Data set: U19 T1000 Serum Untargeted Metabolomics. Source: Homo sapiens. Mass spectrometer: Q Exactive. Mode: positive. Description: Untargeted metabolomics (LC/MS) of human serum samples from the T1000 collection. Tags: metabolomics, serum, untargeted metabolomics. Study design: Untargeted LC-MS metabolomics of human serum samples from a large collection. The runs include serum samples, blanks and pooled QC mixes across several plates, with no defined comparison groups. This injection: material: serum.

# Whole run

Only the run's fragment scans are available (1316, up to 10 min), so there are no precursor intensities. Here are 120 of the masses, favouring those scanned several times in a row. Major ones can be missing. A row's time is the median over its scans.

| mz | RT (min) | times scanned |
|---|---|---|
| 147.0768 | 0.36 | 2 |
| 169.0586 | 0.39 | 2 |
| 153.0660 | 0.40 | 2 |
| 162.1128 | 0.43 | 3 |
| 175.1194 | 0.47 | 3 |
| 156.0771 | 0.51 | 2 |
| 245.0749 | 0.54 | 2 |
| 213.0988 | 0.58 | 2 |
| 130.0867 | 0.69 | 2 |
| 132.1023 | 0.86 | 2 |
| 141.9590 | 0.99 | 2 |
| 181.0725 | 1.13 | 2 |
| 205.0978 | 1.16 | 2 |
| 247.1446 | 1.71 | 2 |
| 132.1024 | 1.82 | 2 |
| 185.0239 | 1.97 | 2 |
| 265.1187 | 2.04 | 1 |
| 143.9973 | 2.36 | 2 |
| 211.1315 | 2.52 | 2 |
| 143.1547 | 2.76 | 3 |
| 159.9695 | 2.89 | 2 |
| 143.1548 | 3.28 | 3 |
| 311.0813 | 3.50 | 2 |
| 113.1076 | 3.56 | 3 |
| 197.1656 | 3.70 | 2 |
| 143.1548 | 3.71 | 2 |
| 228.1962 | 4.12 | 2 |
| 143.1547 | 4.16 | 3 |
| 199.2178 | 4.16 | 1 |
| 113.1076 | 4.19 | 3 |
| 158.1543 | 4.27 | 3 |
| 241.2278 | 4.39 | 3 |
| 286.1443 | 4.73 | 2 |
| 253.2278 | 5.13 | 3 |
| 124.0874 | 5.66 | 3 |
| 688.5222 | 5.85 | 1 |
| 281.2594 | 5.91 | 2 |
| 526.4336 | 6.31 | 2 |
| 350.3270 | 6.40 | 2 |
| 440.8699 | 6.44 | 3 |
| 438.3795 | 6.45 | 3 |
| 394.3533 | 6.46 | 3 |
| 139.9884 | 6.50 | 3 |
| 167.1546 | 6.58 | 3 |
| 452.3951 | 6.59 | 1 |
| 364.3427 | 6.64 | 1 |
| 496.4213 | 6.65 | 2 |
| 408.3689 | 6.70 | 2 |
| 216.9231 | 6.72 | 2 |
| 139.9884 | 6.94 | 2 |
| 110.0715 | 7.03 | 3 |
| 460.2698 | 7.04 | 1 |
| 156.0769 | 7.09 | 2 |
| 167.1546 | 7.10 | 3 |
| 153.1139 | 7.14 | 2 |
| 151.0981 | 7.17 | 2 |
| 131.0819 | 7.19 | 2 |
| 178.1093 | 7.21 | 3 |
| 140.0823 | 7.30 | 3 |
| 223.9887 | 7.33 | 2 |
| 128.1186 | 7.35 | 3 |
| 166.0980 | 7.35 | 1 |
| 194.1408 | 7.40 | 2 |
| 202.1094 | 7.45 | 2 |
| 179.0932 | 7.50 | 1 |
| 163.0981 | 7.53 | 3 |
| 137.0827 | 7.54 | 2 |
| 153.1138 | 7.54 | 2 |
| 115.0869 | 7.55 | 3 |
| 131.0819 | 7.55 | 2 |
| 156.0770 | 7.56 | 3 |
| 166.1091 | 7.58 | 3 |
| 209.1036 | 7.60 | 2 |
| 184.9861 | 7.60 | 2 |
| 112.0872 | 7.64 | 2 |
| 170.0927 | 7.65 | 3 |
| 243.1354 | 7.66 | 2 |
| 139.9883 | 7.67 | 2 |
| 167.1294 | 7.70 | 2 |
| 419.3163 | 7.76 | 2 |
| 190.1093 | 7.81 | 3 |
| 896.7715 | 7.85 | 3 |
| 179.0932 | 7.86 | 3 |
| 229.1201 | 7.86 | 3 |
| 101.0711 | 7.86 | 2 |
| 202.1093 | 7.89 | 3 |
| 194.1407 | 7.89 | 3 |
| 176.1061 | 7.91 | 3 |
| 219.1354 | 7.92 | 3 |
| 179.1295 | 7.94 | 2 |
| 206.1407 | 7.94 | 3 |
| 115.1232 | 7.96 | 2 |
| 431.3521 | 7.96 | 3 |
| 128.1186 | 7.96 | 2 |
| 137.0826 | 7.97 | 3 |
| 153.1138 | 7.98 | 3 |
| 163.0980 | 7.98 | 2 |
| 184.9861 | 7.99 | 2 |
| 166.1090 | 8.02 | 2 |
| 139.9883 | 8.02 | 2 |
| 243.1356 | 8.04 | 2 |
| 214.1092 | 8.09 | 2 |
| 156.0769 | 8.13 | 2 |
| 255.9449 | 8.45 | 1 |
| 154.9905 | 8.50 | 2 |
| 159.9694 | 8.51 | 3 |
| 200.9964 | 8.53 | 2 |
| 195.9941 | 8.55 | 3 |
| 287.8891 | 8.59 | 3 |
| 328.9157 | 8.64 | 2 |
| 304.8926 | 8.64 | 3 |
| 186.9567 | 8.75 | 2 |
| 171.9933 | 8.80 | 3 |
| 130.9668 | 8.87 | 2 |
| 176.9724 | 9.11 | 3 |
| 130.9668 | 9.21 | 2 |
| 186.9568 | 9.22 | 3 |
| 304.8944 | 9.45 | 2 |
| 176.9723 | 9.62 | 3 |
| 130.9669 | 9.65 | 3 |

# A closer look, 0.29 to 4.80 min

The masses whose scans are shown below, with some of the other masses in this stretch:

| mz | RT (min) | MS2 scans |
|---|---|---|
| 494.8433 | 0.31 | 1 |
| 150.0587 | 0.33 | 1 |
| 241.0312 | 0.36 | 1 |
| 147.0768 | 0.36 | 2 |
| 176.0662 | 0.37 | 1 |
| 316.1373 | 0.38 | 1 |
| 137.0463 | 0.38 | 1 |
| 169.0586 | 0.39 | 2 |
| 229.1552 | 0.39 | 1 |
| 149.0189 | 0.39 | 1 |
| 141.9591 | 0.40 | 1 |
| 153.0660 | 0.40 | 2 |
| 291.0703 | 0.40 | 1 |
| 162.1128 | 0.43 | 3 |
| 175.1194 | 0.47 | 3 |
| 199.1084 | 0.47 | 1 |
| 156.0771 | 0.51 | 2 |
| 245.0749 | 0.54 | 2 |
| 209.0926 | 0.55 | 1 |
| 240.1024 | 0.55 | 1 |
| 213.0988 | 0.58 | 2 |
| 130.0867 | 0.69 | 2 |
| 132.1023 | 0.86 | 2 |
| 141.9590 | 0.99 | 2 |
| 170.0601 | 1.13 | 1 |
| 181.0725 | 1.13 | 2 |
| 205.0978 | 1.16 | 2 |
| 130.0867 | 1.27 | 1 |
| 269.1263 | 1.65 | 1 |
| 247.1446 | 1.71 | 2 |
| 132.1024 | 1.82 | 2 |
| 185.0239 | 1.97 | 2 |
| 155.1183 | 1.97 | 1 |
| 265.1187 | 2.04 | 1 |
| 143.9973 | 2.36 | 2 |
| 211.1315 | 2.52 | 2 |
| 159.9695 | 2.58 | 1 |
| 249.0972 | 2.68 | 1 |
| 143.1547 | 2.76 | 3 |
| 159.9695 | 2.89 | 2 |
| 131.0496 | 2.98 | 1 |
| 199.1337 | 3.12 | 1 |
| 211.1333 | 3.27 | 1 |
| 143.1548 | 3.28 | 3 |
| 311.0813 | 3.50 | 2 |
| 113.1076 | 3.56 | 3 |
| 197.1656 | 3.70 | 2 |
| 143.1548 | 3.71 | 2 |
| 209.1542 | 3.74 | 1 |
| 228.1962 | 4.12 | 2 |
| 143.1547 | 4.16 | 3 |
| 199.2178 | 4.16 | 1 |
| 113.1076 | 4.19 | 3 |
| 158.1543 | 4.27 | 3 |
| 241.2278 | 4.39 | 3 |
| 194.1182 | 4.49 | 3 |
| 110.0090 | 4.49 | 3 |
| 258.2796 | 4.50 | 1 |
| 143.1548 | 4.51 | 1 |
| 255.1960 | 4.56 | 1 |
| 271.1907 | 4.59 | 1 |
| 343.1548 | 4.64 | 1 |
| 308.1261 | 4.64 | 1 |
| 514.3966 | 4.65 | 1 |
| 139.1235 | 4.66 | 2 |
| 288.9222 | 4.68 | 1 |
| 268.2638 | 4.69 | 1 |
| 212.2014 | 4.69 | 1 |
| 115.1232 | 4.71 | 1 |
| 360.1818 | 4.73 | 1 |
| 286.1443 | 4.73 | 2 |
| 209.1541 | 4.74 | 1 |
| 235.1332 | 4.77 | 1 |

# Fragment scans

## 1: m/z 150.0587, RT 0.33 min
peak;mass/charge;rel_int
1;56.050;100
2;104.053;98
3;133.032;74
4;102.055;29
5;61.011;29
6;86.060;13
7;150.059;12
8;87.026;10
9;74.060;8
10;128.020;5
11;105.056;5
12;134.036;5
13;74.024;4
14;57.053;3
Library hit: Methionine; C5H11NO2S; [M+H]+; CSCCC(N)C(=O)O. Stereochemistry is not determined. Compound class: Carboxylic acids and derivatives.
Peak formulas, by exact mass: 150.059 C5H12NO2S+ (precursor); 133.032 C5H9O2S+ loss of NH3; 104.053 C4H10NS+ loss of CH2O2; 102.055 C4H8NO2+ loss of CH4S; 87.026 C4H7S+ loss of CH5NO2; 74.060 C3H8NO+ loss of C2H4OS; 74.024 C2H4NO2+ loss of C3H8S; 61.011 C2H5S+ loss of C3H7NO2; 56.050 C3H6N+ loss of C2H6O2S

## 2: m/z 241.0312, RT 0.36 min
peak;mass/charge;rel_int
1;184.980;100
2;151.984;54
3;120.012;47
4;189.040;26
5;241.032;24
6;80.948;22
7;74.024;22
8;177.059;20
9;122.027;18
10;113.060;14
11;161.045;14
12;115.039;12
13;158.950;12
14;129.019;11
[M+H]+ of C6H12N2O4S2, probably Cystine, NC(CSSCC(N)C(=O)O)C(=O)O.

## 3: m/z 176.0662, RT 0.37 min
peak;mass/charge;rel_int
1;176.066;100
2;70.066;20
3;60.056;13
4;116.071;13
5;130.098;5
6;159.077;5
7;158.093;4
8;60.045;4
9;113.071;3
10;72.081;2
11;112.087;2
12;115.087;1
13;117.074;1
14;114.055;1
Low-mass fragments fit 113.071 C5H9N2O+, 60.045 C2H6NO+.

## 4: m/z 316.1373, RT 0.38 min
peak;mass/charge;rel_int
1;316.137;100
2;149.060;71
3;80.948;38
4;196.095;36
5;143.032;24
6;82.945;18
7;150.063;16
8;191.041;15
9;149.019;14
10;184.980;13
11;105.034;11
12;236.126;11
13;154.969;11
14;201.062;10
Comes out with scan 1, and together they fit one molecule, C5H11NO2S, as [M+H]+ there and [2M+NH4]+ here. Going by this scan only: [M+Na]+ of C12H23NO7; probably CC(C)CC(NC(C=O)C(O)C(O)C(O)CO)C(=O)O or a near isomer. Class: Carboxylic acids and derivatives. This scan alone may not settle the call.
Peak formulas, by exact mass: 316.137 C12H23NNaO7+ (precursor); 236.126 C11H19NNaO3+ loss of CH4O4; 196.095 C8H15NNaO3+; 149.060 C9H9O2+; 143.032 C4H8NaO4+; 105.034 C7H5O+
Structure candidates for C12H23NO7 [M+Na]+, most likely first: CC(C)CC(NC(C=O)C(O)C(O)C(O)CO)C(=O)O 32%; CCC(C)C(NC(C=O)C(O)C(O)C(O)CO)C(=O)O (in silico) 6%; something else 62%

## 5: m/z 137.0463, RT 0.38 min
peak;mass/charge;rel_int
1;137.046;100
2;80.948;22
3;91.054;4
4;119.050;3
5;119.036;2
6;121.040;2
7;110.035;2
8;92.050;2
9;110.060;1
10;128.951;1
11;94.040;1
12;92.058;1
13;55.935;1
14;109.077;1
Ion formula C5H5N4O+; adduct and structure open.

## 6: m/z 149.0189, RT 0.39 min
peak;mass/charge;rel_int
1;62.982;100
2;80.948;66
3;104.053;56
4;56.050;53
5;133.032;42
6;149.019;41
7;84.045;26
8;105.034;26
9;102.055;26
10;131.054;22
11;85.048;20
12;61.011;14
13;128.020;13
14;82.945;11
No confident match or formula.

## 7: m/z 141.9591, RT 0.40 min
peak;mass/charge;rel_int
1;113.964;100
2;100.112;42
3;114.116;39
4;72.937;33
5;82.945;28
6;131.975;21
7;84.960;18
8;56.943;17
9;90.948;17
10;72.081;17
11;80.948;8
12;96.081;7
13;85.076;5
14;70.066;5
Likely inorganic or metal-containing ion.

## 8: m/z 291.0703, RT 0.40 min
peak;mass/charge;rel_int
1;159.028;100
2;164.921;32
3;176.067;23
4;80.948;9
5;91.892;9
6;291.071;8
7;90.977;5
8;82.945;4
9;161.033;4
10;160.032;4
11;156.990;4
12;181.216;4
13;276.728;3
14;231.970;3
[M+Na]+ of C10H12N4O5, probably Inosine, O=c1nc[nH]c2c1ncn2C1OC(CO)C(O)C1O. Class: Purine nucleosides.
Peak formulas, by exact mass: 291.071 C10H12N4NaO5+ (precursor); 176.067 C5H10N3O4+; 159.028 C5H4N4NaO+
Structure candidates for C10H12N4O5 [M+Na]+, most likely first: Inosine, O=c1nc[nH]c2c1ncn2C1OC(CO)C(O)C1O 81%; Allopurinol riboside, OCC1OC(n2ncc3c(O)ncnc32)C(O)C1O 3%; something else 16%

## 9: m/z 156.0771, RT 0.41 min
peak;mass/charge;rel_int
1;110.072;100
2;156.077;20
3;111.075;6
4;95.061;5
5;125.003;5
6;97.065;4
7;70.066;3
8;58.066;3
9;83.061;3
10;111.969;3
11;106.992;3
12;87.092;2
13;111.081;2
[M+H]+ of C6H9N3O2, probably histidine, NC(Cc1c[nH]cn1)C(=O)O. Class: Carboxylic acids and derivatives.
Peak formulas, by exact mass: 156.077 C6H10N3O2+ (precursor); 110.072 C5H8N3+ histidine immonium; 95.061 C5H7N2+ loss of CH3NO2
Structure candidates for C6H9N3O2 [M+H]+, most likely first: histidine, NC(Cc1c[nH]cn1)C(=O)O 77%; something else 23%

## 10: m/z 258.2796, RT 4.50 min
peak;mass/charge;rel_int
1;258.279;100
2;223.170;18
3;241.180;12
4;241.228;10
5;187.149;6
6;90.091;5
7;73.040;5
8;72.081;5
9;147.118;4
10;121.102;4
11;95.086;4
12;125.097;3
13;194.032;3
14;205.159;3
Tentative composition C16H36NO+. This scan alone may not settle the call.

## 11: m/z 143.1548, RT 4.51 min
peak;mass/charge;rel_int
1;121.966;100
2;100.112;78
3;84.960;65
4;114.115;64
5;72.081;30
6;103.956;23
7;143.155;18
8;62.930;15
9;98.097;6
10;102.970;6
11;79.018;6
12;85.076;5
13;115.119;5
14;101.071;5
Ion C8H19N2+, likely [M+H]+ of C8H18N2; structure open. Much of the strong signal is not assigned to this ion.

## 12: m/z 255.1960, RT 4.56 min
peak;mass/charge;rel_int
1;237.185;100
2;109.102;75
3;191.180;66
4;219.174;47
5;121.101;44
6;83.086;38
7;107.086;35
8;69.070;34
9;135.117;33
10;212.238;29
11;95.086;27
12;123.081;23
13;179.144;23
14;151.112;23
Ion C15H27O3+, likely [M+H]+ of C15H26O3; structure open.
Peak formulas, by exact mass: 237.185 C15H25O2+ loss of H2O; 219.174 C15H23O+ loss of 2 H2O; 191.180 C14H23+ loss of CH2O2 + H2O; 179.144 C12H19O+ loss of C3H8O2; 151.112 C10H15O+; 135.117 C10H15+; 123.081 C8H11O+; 121.101 C9H13+; 109.102 C8H13+; 107.086 C8H11+; 95.086 C7H11+; 83.086 C6H11+; 69.070 C5H9+

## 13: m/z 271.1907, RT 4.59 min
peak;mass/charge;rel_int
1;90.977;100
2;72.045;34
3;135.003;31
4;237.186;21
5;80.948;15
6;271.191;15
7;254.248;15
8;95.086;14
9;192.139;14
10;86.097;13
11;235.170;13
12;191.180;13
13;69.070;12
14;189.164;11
Precursor loses 2 H2O to 235.170. Low-mass fragments fit 95.086 C7H11+, 86.097 C5H12N+, 69.070 C5H9+.

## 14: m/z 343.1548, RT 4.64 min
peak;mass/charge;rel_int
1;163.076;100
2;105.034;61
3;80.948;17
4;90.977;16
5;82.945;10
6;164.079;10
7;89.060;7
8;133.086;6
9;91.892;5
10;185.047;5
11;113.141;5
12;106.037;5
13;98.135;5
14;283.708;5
Candidate ion formulas, none certain: C20H23O5+, score 0.65. Under C20H23O5+: fragment formulas: 163.076 C10H11O2+, 105.034 C7H5O+.

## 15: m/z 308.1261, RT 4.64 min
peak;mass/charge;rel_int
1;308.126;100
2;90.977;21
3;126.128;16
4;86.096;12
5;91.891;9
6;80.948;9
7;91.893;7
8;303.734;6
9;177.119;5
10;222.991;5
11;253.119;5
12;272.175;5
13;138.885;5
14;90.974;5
Ion formula C17H19NNaO3+; adduct and structure open. Another ion of the same compound would help confirm this.

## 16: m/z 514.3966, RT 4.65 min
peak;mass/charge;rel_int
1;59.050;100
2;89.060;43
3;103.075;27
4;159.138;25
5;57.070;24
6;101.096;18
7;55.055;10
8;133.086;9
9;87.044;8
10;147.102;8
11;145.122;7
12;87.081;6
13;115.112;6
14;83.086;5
Tentative composition C25H56NO9+.
Peak formulas, by exact mass: 159.138 C9H19O2+; 147.102 C7H15O3+; 145.122 C8H17O2+; 133.086 C6H13O3+; 115.112 C7H15O+; 103.075 C5H11O2+; 101.096 C6H13O+; 89.060 C4H9O2+; 87.081 C5H11O+; 87.044 C4H7O2+; 83.086 C6H11+; 59.050 C3H7O+; 57.070 C4H9+; 55.055 C4H7+

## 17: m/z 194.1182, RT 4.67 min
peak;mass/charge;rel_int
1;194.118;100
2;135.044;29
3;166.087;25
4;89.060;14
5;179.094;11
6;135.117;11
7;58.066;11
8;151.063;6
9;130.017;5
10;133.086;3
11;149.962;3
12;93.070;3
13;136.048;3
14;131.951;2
Ion C11H16NO2+, likely [M+H]+ of C11H15NO2; structure open.
Peak formulas, by exact mass: 194.118 C11H16NO2+ (precursor); 179.094 C10H13NO2+•; 166.087 C9H12NO2+ loss of C2H4; 151.063 C8H9NO2+•; 135.117 C10H15+ loss of CHNO2; 135.044 C8H7O2+ loss of C3H9N; 93.070 C7H9+; 58.066 C3H8N+
Structure candidates for C11H15NO2 [M+H]+, most likely first: Ethyl 4-(dimethylamino)benzoate, CCOC(=O)c1ccc(N(C)C)cc1 10%; something else 90%

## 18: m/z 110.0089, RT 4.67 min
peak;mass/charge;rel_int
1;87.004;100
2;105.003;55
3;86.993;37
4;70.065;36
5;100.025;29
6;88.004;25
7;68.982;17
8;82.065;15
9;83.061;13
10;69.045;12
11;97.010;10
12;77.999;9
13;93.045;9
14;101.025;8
Probably not a sample metabolite as such: magnesium adduct ion, MgC3H4NO2+.

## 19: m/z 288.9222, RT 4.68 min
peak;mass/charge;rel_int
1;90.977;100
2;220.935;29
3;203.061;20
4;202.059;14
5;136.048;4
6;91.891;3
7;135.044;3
Likely inorganic or metal-containing ion.

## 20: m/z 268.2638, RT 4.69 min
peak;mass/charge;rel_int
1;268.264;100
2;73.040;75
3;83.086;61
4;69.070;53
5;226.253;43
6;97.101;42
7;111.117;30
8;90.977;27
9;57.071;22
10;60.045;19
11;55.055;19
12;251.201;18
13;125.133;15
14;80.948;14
Ion formula C17H34NO+; adduct and structure open. This scan alone may not settle the call.
Peak formulas, by exact mass: 268.264 C17H34NO+ (precursor); 226.253 C15H32N+ loss of C2H2O; 125.133 C9H17+; 111.117 C8H15+; 97.101 C7H13+; 83.086 C6H11+; 69.070 C5H9+; 60.045 C2H6NO+; 57.071 C4H9+; 55.055 C4H7+
Structure candidates for C17H33NO [M+H]+, most likely first: N-[(E)-pentadec-2-enyl]acetamide, CCCCCCCCCCCCC=CCNC(C)=O 11%; something else 89%

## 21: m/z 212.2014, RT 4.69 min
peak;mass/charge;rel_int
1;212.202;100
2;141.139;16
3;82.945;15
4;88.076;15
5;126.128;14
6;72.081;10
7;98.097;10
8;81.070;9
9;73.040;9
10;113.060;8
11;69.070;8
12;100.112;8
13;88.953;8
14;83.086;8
Ion C13H26NO+, likely [M+H]+ of C13H25NO; structure open.
Peak formulas, by exact mass: 212.202 C13H26NO+ (precursor); 126.128 C8H16N+ loss of C5H10O; 100.112 C6H14N+; 98.097 C6H12N+; 88.076 C4H10NO+; 83.086 C6H11+; 81.070 C6H9+; 72.081 C4H10N+; 69.070 C5H9+

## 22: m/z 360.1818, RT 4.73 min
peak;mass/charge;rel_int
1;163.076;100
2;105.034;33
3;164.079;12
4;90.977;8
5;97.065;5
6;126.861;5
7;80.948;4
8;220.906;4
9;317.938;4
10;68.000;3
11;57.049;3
[M+NH4]+ of C20H22O5; best candidate, uncertain: Di(propylene glycol) dibenzoate, CC(COCC(C)OC(=O)c1ccccc1)OC(=O)c1ccccc1. Class: Benzene and substituted derivatives.
Peak formulas, by exact mass: 163.076 C10H11O2+; 105.034 C7H5O+; 97.065 C6H9O+
Structure candidates for C20H22O5 [M+NH4]+, most likely first: Di(propylene glycol) dibenzoate, CC(COCC(C)OC(=O)c1ccccc1)OC(=O)c1ccccc1 54%; 2-(2-benzoyloxypropoxy)propyl benzoate, CC(COC(=O)c1ccccc1)OCC(C)OC(=O)c1ccccc1 14%; 2-(1-benzoyloxypropan-2-yloxy)propyl benzoate, CC(COC(=O)c1ccccc1)OC(C)COC(=O)c1ccccc1 6%; 3-(3-benzoyloxypropoxy)propyl benzoate, O=C(OCCCOCCCOC(=O)c1ccccc1)c1ccccc1 4%; something else 22%

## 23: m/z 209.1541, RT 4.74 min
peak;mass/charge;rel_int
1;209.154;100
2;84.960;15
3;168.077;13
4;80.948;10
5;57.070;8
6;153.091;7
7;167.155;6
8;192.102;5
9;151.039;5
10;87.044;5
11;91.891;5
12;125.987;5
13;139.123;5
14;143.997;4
Tentative composition C13H21O2+. The call may need more than this one scan.

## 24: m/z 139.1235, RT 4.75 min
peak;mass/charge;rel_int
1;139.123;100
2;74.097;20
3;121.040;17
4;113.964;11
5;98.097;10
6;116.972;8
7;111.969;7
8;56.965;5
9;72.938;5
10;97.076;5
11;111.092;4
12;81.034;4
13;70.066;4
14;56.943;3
Tentative composition C8H15N2+. Possibly formed in the source.

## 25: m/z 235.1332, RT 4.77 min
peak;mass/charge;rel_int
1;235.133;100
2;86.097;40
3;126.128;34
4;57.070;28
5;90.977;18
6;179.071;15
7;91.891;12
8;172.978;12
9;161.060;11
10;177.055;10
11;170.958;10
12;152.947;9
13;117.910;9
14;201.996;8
Precursor loses C4H8 to 179.071. Low-mass fragments fit 126.128 C8H16N+, 86.097 C5H12N+, 57.070 C4H9+. Possible markers: 86.097 (leucine or isoleucine immonium).

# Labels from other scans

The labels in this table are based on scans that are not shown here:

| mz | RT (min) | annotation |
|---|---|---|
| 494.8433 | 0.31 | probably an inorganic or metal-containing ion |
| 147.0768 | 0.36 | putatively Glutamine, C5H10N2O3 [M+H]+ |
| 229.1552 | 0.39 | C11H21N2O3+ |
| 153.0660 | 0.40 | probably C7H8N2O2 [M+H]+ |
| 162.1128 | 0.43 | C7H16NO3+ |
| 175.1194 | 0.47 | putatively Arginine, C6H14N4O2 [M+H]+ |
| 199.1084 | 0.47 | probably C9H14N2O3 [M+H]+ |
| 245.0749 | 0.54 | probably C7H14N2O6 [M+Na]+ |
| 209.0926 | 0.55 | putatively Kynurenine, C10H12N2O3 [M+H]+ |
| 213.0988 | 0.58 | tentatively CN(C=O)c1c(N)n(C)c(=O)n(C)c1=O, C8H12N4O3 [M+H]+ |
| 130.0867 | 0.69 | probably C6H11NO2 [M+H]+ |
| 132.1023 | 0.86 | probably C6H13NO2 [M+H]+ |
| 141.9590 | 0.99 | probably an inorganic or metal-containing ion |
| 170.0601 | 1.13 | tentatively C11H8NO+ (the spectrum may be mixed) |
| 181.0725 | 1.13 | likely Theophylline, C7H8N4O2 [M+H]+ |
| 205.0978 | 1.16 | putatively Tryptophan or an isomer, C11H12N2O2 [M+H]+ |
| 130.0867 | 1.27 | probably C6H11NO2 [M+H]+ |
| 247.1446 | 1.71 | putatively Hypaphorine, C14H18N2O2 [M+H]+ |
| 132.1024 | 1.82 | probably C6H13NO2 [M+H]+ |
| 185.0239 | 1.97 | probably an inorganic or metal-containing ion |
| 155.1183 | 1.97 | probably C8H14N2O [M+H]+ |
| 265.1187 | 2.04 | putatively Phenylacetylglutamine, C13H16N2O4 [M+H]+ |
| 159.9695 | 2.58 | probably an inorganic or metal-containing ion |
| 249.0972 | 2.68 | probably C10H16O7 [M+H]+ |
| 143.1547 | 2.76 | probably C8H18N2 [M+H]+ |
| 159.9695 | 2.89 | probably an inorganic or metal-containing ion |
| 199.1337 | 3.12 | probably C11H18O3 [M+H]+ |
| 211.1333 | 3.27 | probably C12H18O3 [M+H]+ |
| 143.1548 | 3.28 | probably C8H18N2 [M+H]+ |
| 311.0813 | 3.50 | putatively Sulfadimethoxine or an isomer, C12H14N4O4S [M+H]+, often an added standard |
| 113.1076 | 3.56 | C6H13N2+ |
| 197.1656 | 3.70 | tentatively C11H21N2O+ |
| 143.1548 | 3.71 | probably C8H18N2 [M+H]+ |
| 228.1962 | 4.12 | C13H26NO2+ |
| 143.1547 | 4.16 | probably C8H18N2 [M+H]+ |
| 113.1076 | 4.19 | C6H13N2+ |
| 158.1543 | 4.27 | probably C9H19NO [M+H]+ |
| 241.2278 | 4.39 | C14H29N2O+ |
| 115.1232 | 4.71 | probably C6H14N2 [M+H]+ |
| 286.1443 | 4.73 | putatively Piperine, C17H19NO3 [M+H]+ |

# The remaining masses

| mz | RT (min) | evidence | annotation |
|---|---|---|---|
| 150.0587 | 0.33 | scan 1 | putatively Methionine, C5H11NO2S [M+H]+ |
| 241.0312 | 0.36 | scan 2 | likely Cystine, C6H12N2O4S2 [M+H]+ |
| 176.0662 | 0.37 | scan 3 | unassigned |
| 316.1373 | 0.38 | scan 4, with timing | likely CC(C)CC(NC(C=O)C(O)C(O)C(O)CO)C(=O)O or an isomer, C12H23NO7 [M+Na]+, though it may just be [2M+NH4]+ of the molecule that gives 150.0587 (putatively Methionine) |
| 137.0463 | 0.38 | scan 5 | probably C5H5N4O+ |
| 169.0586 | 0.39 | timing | probably [M+Na]+ of the molecule that gives 147.0768 (putatively Glutamine) |
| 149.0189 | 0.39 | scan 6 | unassigned |
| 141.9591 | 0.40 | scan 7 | probably an inorganic or metal-containing ion |
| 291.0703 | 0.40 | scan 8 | likely Inosine, C10H12N4O5 [M+Na]+ |
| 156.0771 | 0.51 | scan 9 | likely histidine, C6H9N3O2 [M+H]+ |
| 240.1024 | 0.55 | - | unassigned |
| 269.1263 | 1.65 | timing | probably [M+Na]+ of the molecule that gives 247.1446 (putatively Hypaphorine) |
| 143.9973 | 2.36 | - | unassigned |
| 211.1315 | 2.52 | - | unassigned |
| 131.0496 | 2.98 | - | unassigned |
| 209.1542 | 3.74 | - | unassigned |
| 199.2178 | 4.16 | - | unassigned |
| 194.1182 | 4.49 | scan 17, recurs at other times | probably C11H15NO2 [M+H]+ (perhaps background, or a peak's tail) |
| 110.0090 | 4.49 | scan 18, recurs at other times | probably a magnesium adduct ion (perhaps background, or a peak's tail) |
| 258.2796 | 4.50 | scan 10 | tentatively C16H36NO+ |
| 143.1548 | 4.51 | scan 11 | probably C8H18N2 [M+H]+ (the spectrum may be mixed) |
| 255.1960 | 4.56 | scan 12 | probably C15H26O3 [M+H]+ |
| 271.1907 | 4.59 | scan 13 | unassigned |
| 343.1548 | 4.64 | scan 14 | unassigned |
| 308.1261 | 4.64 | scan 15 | probably C17H19NNaO3+ |
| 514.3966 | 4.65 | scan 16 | tentatively C25H56NO9+ |
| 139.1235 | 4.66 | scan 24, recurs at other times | tentatively C8H15N2+ (perhaps background, or a peak's tail) |
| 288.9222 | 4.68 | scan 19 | probably an inorganic or metal-containing ion |
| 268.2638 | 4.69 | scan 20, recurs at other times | probably C17H34NO+ (perhaps background, or a peak's tail) |
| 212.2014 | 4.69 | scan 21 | probably C13H25NO [M+H]+ |
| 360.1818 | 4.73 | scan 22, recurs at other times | tentatively Di(propylene glycol) dibenzoate, C20H22O5 [M+NH4]+, usually a lab contaminant (perhaps background, or a peak's tail) |
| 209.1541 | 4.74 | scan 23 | tentatively C13H21O2+ |
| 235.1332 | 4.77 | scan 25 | unassigned |

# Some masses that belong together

- At 0.36 min, 2 masses probably come from one molecule, putatively Glutamine (C5H10N2O3): 147.0768 [M+H]+ and 169.0586 [M+Na]+.
- At 1.71 min, 2 masses probably come from one molecule, putatively Hypaphorine (C14H18N2O2): 247.1446 [M+H]+ and 269.1263 [M+Na]+.